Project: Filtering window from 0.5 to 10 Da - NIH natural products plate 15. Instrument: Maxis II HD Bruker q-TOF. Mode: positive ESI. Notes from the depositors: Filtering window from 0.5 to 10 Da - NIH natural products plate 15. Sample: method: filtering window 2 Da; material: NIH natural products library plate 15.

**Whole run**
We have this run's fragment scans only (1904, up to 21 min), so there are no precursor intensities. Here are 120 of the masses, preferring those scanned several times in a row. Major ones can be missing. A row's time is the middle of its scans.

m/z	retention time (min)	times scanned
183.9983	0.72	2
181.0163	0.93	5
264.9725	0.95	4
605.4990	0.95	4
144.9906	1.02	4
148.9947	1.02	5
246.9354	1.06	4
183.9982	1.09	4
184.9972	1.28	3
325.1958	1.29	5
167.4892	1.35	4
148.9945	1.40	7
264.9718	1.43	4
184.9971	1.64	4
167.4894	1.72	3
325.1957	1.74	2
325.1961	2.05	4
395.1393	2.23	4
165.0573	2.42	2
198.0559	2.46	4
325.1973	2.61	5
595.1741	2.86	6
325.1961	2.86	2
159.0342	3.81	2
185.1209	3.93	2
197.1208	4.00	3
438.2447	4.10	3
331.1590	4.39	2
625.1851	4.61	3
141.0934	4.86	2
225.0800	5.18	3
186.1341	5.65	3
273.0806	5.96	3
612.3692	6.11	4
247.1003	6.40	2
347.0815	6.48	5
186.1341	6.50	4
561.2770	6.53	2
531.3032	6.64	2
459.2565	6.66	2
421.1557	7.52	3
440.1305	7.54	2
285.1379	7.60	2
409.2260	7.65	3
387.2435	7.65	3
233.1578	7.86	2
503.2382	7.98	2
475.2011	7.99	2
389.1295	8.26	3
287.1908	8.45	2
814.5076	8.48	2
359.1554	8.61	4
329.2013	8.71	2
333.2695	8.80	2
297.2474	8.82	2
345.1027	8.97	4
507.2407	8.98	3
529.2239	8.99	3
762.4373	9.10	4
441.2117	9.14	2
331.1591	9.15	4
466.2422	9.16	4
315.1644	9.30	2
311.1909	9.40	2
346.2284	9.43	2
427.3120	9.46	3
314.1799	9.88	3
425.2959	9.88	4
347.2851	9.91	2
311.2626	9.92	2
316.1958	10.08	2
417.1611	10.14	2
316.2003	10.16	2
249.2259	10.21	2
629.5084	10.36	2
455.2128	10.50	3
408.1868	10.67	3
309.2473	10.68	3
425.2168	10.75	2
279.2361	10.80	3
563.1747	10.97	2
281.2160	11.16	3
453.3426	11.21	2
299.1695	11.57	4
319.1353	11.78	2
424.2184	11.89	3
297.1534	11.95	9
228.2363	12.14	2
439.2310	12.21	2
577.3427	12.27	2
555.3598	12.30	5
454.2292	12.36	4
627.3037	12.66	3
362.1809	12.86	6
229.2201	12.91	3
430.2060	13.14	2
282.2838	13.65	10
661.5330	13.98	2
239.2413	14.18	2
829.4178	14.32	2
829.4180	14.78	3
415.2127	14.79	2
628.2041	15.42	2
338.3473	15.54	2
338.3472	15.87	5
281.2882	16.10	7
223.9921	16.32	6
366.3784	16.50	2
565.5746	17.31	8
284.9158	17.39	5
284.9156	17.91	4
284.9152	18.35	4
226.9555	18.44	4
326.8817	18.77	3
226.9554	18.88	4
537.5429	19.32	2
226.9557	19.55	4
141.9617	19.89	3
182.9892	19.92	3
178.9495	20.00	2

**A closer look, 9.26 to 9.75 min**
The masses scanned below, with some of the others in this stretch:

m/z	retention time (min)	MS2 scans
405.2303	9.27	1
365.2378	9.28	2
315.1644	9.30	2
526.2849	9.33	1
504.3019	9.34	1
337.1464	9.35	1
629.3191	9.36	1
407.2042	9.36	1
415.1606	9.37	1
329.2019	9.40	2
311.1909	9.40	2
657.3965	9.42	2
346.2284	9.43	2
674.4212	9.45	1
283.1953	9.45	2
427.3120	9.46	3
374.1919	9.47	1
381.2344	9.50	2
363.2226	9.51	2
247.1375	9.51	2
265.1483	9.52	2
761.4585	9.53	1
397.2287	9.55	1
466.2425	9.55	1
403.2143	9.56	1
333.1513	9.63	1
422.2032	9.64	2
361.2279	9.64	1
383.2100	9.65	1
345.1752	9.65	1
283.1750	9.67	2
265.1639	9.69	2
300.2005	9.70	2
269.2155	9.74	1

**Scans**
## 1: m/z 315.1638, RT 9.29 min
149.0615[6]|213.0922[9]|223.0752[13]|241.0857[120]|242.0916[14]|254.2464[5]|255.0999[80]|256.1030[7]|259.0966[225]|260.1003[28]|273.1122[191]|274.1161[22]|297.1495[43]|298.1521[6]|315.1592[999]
Tentatively C=CC(C)(C)c1cc2cc3c(cc2oc1=O)OC(C(C)(C)O)C3 (C19H22O4, [M+H]+). Estimated probability 0.56. Class: Coumarins and derivatives.
Peak assignments: 315.1592 precursor | 297.1495 C19H21O3+ (H2O lost) | 273.1122 C16H17O4+ (C3H6 lost) | 259.0966 C15H15O4+ (C4H8 lost) | 241.0857 C15H13O3+ (C4H10O lost)
Ranked candidates for C19H22O4 [M+H]+: C=CC(C)(C)c1cc2cc3c(cc2oc1=O)OC(C(C)(C)O)C3 56% | C=CC(C)(C)c1cc2ccc3c(c2oc1=O)CC(C(C)(C)O)O3 5% | not listed 39%

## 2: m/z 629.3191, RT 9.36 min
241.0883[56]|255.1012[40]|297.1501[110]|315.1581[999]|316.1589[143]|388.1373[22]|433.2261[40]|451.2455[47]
Elutes with scan 1, and the two masses fit one molecule, C19H22O4, as [M+H]+ there and [2M+H]+ here. So this ion is probably C38H45O8+.
Peak assignments: 433.2261 C24H33O7+ | 315.1581 C19H23O4+ | 297.1501 C19H21O3+ | 255.1012 C16H15O3+ | 241.0883 C15H13O3+

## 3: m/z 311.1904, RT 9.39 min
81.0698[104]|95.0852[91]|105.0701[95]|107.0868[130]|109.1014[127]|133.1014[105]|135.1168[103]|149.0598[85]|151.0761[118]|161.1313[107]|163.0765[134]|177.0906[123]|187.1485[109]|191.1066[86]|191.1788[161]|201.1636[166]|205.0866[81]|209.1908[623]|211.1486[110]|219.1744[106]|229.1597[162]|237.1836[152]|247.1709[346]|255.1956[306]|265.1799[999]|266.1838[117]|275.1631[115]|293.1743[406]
Low-mass fragments fit 135.1168 C10H15+, 133.1014 C10H13+, 109.1014 C8H13+, 107.0868 C8H11+, 105.0701 C8H9+, 81.0698 C6H9+.

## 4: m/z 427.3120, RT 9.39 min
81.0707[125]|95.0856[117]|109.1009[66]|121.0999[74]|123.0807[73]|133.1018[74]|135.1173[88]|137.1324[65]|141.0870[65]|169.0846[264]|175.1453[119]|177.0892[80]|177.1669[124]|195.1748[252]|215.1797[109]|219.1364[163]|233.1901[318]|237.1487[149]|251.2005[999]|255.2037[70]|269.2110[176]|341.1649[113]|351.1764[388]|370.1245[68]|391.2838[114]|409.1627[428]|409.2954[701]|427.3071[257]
Low-mass fragments fit 137.1324 C10H17+, 135.1173 C10H15+, 133.1018 C10H13+, 95.0856 C7H11+, 81.0707 C6H9+.

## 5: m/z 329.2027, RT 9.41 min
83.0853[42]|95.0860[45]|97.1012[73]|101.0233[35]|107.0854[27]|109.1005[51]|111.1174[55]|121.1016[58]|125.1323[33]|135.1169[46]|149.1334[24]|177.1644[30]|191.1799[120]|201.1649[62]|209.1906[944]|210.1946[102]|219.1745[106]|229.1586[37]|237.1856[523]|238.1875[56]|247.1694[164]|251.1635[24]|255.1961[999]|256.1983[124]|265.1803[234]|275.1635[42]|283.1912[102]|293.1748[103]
Low-mass fragments fit 121.1016 C9H13+, 111.1174 C8H15+, 97.1012 C7H13+.

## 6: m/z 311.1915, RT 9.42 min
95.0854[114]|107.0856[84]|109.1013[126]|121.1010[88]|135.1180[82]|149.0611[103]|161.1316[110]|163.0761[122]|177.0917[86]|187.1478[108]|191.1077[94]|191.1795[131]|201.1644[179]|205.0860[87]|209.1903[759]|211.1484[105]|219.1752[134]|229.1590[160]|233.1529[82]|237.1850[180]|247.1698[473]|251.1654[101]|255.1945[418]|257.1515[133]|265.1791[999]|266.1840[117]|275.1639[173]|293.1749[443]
Low-mass fragments fit 135.1180 C10H15+, 109.1013 C8H13+, 107.0856 C8H11+, 95.0854 C7H11+.

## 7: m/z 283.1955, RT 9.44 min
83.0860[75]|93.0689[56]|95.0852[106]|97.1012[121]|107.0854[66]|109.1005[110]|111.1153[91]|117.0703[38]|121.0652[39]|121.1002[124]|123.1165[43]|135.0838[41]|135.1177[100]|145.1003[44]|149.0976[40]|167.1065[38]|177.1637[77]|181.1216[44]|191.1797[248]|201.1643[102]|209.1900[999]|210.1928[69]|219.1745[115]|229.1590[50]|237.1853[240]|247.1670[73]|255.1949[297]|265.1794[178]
Low-mass fragments fit 135.1177 C10H15+, 107.0854 C8H11+, 97.1012 C7H13+, 83.0860 C6H11+.

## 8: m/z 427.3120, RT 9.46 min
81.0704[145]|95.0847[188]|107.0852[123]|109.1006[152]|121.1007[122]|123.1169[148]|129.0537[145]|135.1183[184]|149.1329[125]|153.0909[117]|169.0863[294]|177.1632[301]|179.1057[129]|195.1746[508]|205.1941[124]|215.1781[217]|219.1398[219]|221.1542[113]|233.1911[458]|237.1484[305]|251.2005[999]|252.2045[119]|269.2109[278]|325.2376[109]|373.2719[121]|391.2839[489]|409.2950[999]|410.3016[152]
Low-mass fragments fit 149.1329 C11H17+, 135.1183 C10H15+, 123.1169 C9H15+, 81.0704 C6H9+.

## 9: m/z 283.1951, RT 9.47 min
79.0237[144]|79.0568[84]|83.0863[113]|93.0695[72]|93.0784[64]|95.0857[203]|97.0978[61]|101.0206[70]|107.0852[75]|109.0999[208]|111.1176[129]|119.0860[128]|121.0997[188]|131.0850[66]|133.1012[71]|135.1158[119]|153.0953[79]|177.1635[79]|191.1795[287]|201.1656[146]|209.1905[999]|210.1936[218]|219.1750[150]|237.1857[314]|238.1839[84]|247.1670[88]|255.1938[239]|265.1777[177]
Low-mass fragments fit 133.1012 C10H13+, 119.0860 C9H11+, 111.1176 C8H15+, 95.0857 C7H11+, 83.0863 C6H11+.

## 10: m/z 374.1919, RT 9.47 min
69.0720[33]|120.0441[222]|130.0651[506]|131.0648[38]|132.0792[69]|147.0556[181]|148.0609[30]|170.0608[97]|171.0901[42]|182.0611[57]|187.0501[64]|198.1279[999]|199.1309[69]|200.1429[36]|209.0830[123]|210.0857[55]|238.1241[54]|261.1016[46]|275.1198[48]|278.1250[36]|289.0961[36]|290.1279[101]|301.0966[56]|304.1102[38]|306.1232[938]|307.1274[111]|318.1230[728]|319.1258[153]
Likely formula C23H23N3O2 ([M+H]+, ion C23H24N3O2+). A better scan would help confirm this. Estimated probability 0.73.
Peak assignments: 318.1230 C19H16N3O2+ (C4H8 lost) | 306.1232 C18H16N3O2+ (C5H8 lost) | 301.0966 C19H13N2O2+ (C4H11N lost) | 290.1279 C18H16N3O+ (C5H8O lost) | 275.1198 C18H15N2O+ (C5H9NO lost) | 261.1016 C17H13N2O+ | 238.1241 C16H16NO+ | 198.1279 C14H16N+ | 187.0501 C10H7N2O2+ | 182.0611 C12H8NO+ | 170.0608 C11H8NO+ | 147.0556 C8H7N2O+ | 130.0651 C9H8N+ | 120.0441 C7H6NO+
Ranked candidates for C23H23N3O2 [M+H]+: Takakiamide, CC(C)=CCn1cc(CC2NC(=O)c3ccccc3NC2=O)c2ccccc21 26% | Aszonalenin, C=CC(C)(C)C12CC3C(=O)Nc4ccccc4C(=O)N3C1Nc1ccccc12 6% | not listed 68%

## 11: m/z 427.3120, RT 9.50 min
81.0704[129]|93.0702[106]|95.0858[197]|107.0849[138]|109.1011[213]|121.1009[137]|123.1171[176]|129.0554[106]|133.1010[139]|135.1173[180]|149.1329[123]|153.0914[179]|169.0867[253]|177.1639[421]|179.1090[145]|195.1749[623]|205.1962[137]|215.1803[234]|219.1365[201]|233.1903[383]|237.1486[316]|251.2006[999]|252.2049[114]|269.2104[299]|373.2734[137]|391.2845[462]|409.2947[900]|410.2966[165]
Low-mass fragments fit 149.1329 C11H17+, 135.1173 C10H15+, 123.1171 C9H15+, 109.1011 C8H13+, 95.0858 C7H11+, 93.0702 C7H9+, 81.0704 C6H9+.

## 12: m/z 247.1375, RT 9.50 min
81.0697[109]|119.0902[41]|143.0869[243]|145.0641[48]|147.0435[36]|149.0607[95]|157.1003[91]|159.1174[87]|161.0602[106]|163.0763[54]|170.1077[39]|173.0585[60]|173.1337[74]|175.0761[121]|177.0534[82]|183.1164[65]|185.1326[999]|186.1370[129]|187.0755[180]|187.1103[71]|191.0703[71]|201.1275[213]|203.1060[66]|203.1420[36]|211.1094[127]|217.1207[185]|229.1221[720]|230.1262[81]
Low-mass fragments fit 81.0697 C6H9+.

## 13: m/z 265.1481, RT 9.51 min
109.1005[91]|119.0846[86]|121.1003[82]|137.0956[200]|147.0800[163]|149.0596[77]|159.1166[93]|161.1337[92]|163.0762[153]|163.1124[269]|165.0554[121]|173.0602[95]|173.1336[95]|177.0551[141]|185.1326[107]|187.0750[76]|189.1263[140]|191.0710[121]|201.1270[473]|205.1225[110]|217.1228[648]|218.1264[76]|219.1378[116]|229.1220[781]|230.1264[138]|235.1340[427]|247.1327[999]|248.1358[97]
Low-mass fragments fit 173.1336 C13H17+, 161.1337 C12H17+.

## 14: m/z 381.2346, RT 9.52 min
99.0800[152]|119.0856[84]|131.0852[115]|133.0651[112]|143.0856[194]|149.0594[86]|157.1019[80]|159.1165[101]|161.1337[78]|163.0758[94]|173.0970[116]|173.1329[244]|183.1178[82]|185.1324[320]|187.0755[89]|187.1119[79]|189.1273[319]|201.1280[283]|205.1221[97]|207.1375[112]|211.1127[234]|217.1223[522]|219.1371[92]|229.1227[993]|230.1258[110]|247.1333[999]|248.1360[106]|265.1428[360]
Low-mass fragments fit 173.1329 C13H17+, 161.1337 C12H17+, 157.1019 C12H13+, 143.0856 C11H11+, 119.0856 C9H11+.

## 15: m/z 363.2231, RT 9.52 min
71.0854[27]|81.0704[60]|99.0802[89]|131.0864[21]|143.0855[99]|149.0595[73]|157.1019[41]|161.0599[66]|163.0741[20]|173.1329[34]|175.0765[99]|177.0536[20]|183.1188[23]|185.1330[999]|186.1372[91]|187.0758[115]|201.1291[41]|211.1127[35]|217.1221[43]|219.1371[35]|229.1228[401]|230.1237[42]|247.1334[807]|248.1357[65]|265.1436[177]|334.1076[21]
Low-mass fragments fit 143.0855 C11H11+, 81.0704 C6H9+.

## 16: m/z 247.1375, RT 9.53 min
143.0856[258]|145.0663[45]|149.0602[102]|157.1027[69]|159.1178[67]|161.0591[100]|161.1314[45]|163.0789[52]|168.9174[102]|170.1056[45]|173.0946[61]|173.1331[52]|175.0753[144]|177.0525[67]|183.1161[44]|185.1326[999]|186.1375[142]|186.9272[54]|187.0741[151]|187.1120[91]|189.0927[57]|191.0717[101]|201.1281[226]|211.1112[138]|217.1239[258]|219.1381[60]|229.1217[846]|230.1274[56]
Not annotated.

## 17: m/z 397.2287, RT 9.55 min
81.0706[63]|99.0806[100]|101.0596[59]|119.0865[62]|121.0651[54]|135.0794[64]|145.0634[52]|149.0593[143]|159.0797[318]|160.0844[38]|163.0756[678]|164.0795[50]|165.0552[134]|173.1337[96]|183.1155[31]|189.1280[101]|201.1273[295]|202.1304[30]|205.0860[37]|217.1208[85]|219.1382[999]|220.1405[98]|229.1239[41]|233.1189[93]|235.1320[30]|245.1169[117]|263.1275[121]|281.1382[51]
Best ion formula, uncertain: C21H33O7+. Estimated probability 0.79.
Peak assignments: 281.1382 C15H21O5+ | 263.1275 C15H19O4+ | 233.1189 C14H17O3+ | 219.1382 C14H19O2+ | 201.1273 C14H17O+ | 189.1280 C13H17O+ | 173.1337 C13H17+ | 165.0552 C9H9O3+ | 163.0756 C10H11O2+ | 159.0797 C11H11O+ | 149.0593 C9H9O2+ | 121.0651 C8H9O+ | 119.0865 C9H11+ | 101.0596 C5H9O2+ | 99.0806 C6H11O+ | 81.0706 C6H9+

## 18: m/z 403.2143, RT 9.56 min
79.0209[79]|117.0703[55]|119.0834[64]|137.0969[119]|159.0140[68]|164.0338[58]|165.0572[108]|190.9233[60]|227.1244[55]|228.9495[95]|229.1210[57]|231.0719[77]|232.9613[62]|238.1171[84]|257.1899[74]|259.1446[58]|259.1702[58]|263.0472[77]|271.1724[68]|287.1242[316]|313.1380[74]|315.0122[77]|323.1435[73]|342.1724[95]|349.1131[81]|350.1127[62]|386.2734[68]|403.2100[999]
Losses from the precursor: C5H8O4 to 271.1724. Low-mass fragments fit 117.0703 C9H9+.

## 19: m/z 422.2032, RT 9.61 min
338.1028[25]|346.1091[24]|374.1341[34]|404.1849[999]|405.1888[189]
[M+H]+ of C26H23N5O; a weak lead is Linsitinib, CC1(O)CC(c2nc(-c3ccc4ccc(-c5ccccc5)nc4c3)c3c(N)nccn23)C1 or something close to it. A better scan would help confirm this. Estimated probability 0.66.
Peak assignments: 404.1849 C26H22N5+ (H2O lost)
Ranked candidates for C26H23N5O [M+H]+: Linsitinib, CC1(O)CC(c2nc(-c3ccc4ccc(-c5ccccc5)nc4c3)c3c(N)nccn23)C1 37% | not listed 63%

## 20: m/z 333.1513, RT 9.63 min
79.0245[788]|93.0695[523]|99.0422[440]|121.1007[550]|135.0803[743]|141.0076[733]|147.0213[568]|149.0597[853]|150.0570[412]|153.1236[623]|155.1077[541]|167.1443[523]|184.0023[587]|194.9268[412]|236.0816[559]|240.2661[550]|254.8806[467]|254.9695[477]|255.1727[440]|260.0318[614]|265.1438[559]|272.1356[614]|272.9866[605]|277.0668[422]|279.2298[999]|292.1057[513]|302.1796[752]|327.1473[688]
Low-mass fragments fit 167.1443 C11H19O+, 155.1077 C9H15O2+.

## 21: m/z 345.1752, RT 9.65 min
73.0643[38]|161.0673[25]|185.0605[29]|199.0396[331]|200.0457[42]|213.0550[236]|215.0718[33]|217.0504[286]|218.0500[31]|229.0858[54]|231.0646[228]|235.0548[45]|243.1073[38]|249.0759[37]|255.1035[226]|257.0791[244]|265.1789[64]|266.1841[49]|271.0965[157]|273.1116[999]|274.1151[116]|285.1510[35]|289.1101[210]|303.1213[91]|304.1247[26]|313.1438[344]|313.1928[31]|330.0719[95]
Best ion formula, uncertain: C20H25O5+. Estimated probability 0.78.
Peak assignments: 313.1438 C19H21O4+ (CH4O lost) | 303.1213 C17H19O5+ (C3H6 lost) | 273.1116 C16H17O4+ (C4H8O lost) | 271.0965 C16H15O4+ (C4H10O lost) | 255.1035 C16H15O3+ (C4H10O2 lost) | 231.0646 C13H11O4+ | 229.0858 C14H13O3+ | 217.0504 C12H9O4+ | 213.0550 C13H9O3+ | 199.0396 C12H7O3+

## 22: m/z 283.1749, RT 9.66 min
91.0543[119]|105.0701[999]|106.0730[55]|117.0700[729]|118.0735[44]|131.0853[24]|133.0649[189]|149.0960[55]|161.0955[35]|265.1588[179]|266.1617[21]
Formula candidates: C16H27O2S+, score 0.26; C12H27O7+, score 0.10. Low-mass fragments fit 105.0701 C8H9+, 91.0543 C7H7+.

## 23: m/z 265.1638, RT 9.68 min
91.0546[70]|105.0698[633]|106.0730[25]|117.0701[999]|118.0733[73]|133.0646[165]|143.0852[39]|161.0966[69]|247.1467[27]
Formula candidates: C16H25OS+, score 0.56; C12H25O6+, score 0.23. Under C16H25OS+: peaks explained: 161.0966 C11H13O+, 133.0646 C9H9O+, 117.0701 C9H9+, 105.0698 C8H9+, 91.0546 C7H7+.

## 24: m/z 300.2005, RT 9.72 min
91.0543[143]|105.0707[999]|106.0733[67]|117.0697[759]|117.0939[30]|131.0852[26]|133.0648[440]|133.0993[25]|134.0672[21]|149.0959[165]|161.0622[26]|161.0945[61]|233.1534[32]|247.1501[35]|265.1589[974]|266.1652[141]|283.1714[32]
Low-mass fragments fit 91.0543 C7H7+.

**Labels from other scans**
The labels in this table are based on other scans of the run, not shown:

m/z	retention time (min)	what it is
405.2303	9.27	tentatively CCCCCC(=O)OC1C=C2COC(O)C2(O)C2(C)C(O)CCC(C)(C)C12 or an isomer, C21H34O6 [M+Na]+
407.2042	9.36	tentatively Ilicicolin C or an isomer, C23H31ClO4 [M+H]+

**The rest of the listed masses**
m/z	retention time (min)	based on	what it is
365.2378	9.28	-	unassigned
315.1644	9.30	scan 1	tentatively C=CC(C)(C)c1cc2cc3c(cc2oc1=O)OC(C(C)(C)O)C3, C19H22O4 [M+H]+
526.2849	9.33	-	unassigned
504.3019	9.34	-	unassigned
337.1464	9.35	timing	probably [M+Na]+ of the molecule that gives 315.1644 (tentatively C=CC(C)(C)c1cc2cc3c(cc2oc1=O)OC(C(C)(C)O)C3)
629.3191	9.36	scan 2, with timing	probably [2M+H]+ of the molecule that gives 315.1644 (tentatively C=CC(C)(C)c1cc2cc3c(cc2oc1=O)OC(C(C)(C)O)C3)
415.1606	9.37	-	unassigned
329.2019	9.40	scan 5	unassigned
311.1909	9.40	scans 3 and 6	unassigned
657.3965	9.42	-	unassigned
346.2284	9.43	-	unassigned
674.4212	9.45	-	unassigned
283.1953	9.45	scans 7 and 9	unassigned
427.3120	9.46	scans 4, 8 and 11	unassigned
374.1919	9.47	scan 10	probably C23H23N3O2 [M+H]+
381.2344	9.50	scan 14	unassigned
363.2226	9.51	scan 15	unassigned
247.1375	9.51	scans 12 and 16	unassigned
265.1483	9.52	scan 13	unassigned
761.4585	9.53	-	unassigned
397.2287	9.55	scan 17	tentatively C21H33O7+
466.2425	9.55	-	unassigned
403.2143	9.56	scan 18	unassigned
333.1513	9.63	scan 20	unassigned
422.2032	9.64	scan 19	tentatively Linsitinib or an isomer, C26H23N5O [M+H]+
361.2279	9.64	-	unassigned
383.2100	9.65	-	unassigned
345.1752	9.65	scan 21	tentatively C20H25O5+
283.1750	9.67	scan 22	unassigned
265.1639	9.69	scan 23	unassigned
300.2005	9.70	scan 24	unassigned
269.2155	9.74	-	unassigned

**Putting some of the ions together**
- At 9.30 min, 3 masses probably come from one molecule, tentatively C=CC(C)(C)c1cc2cc3c(cc2oc1=O)OC(C(C)(C)O)C3 (C19H22O4): 315.1644 [M+H]+, 337.1464 [M+Na]+ and 629.3191 [2M+H]+.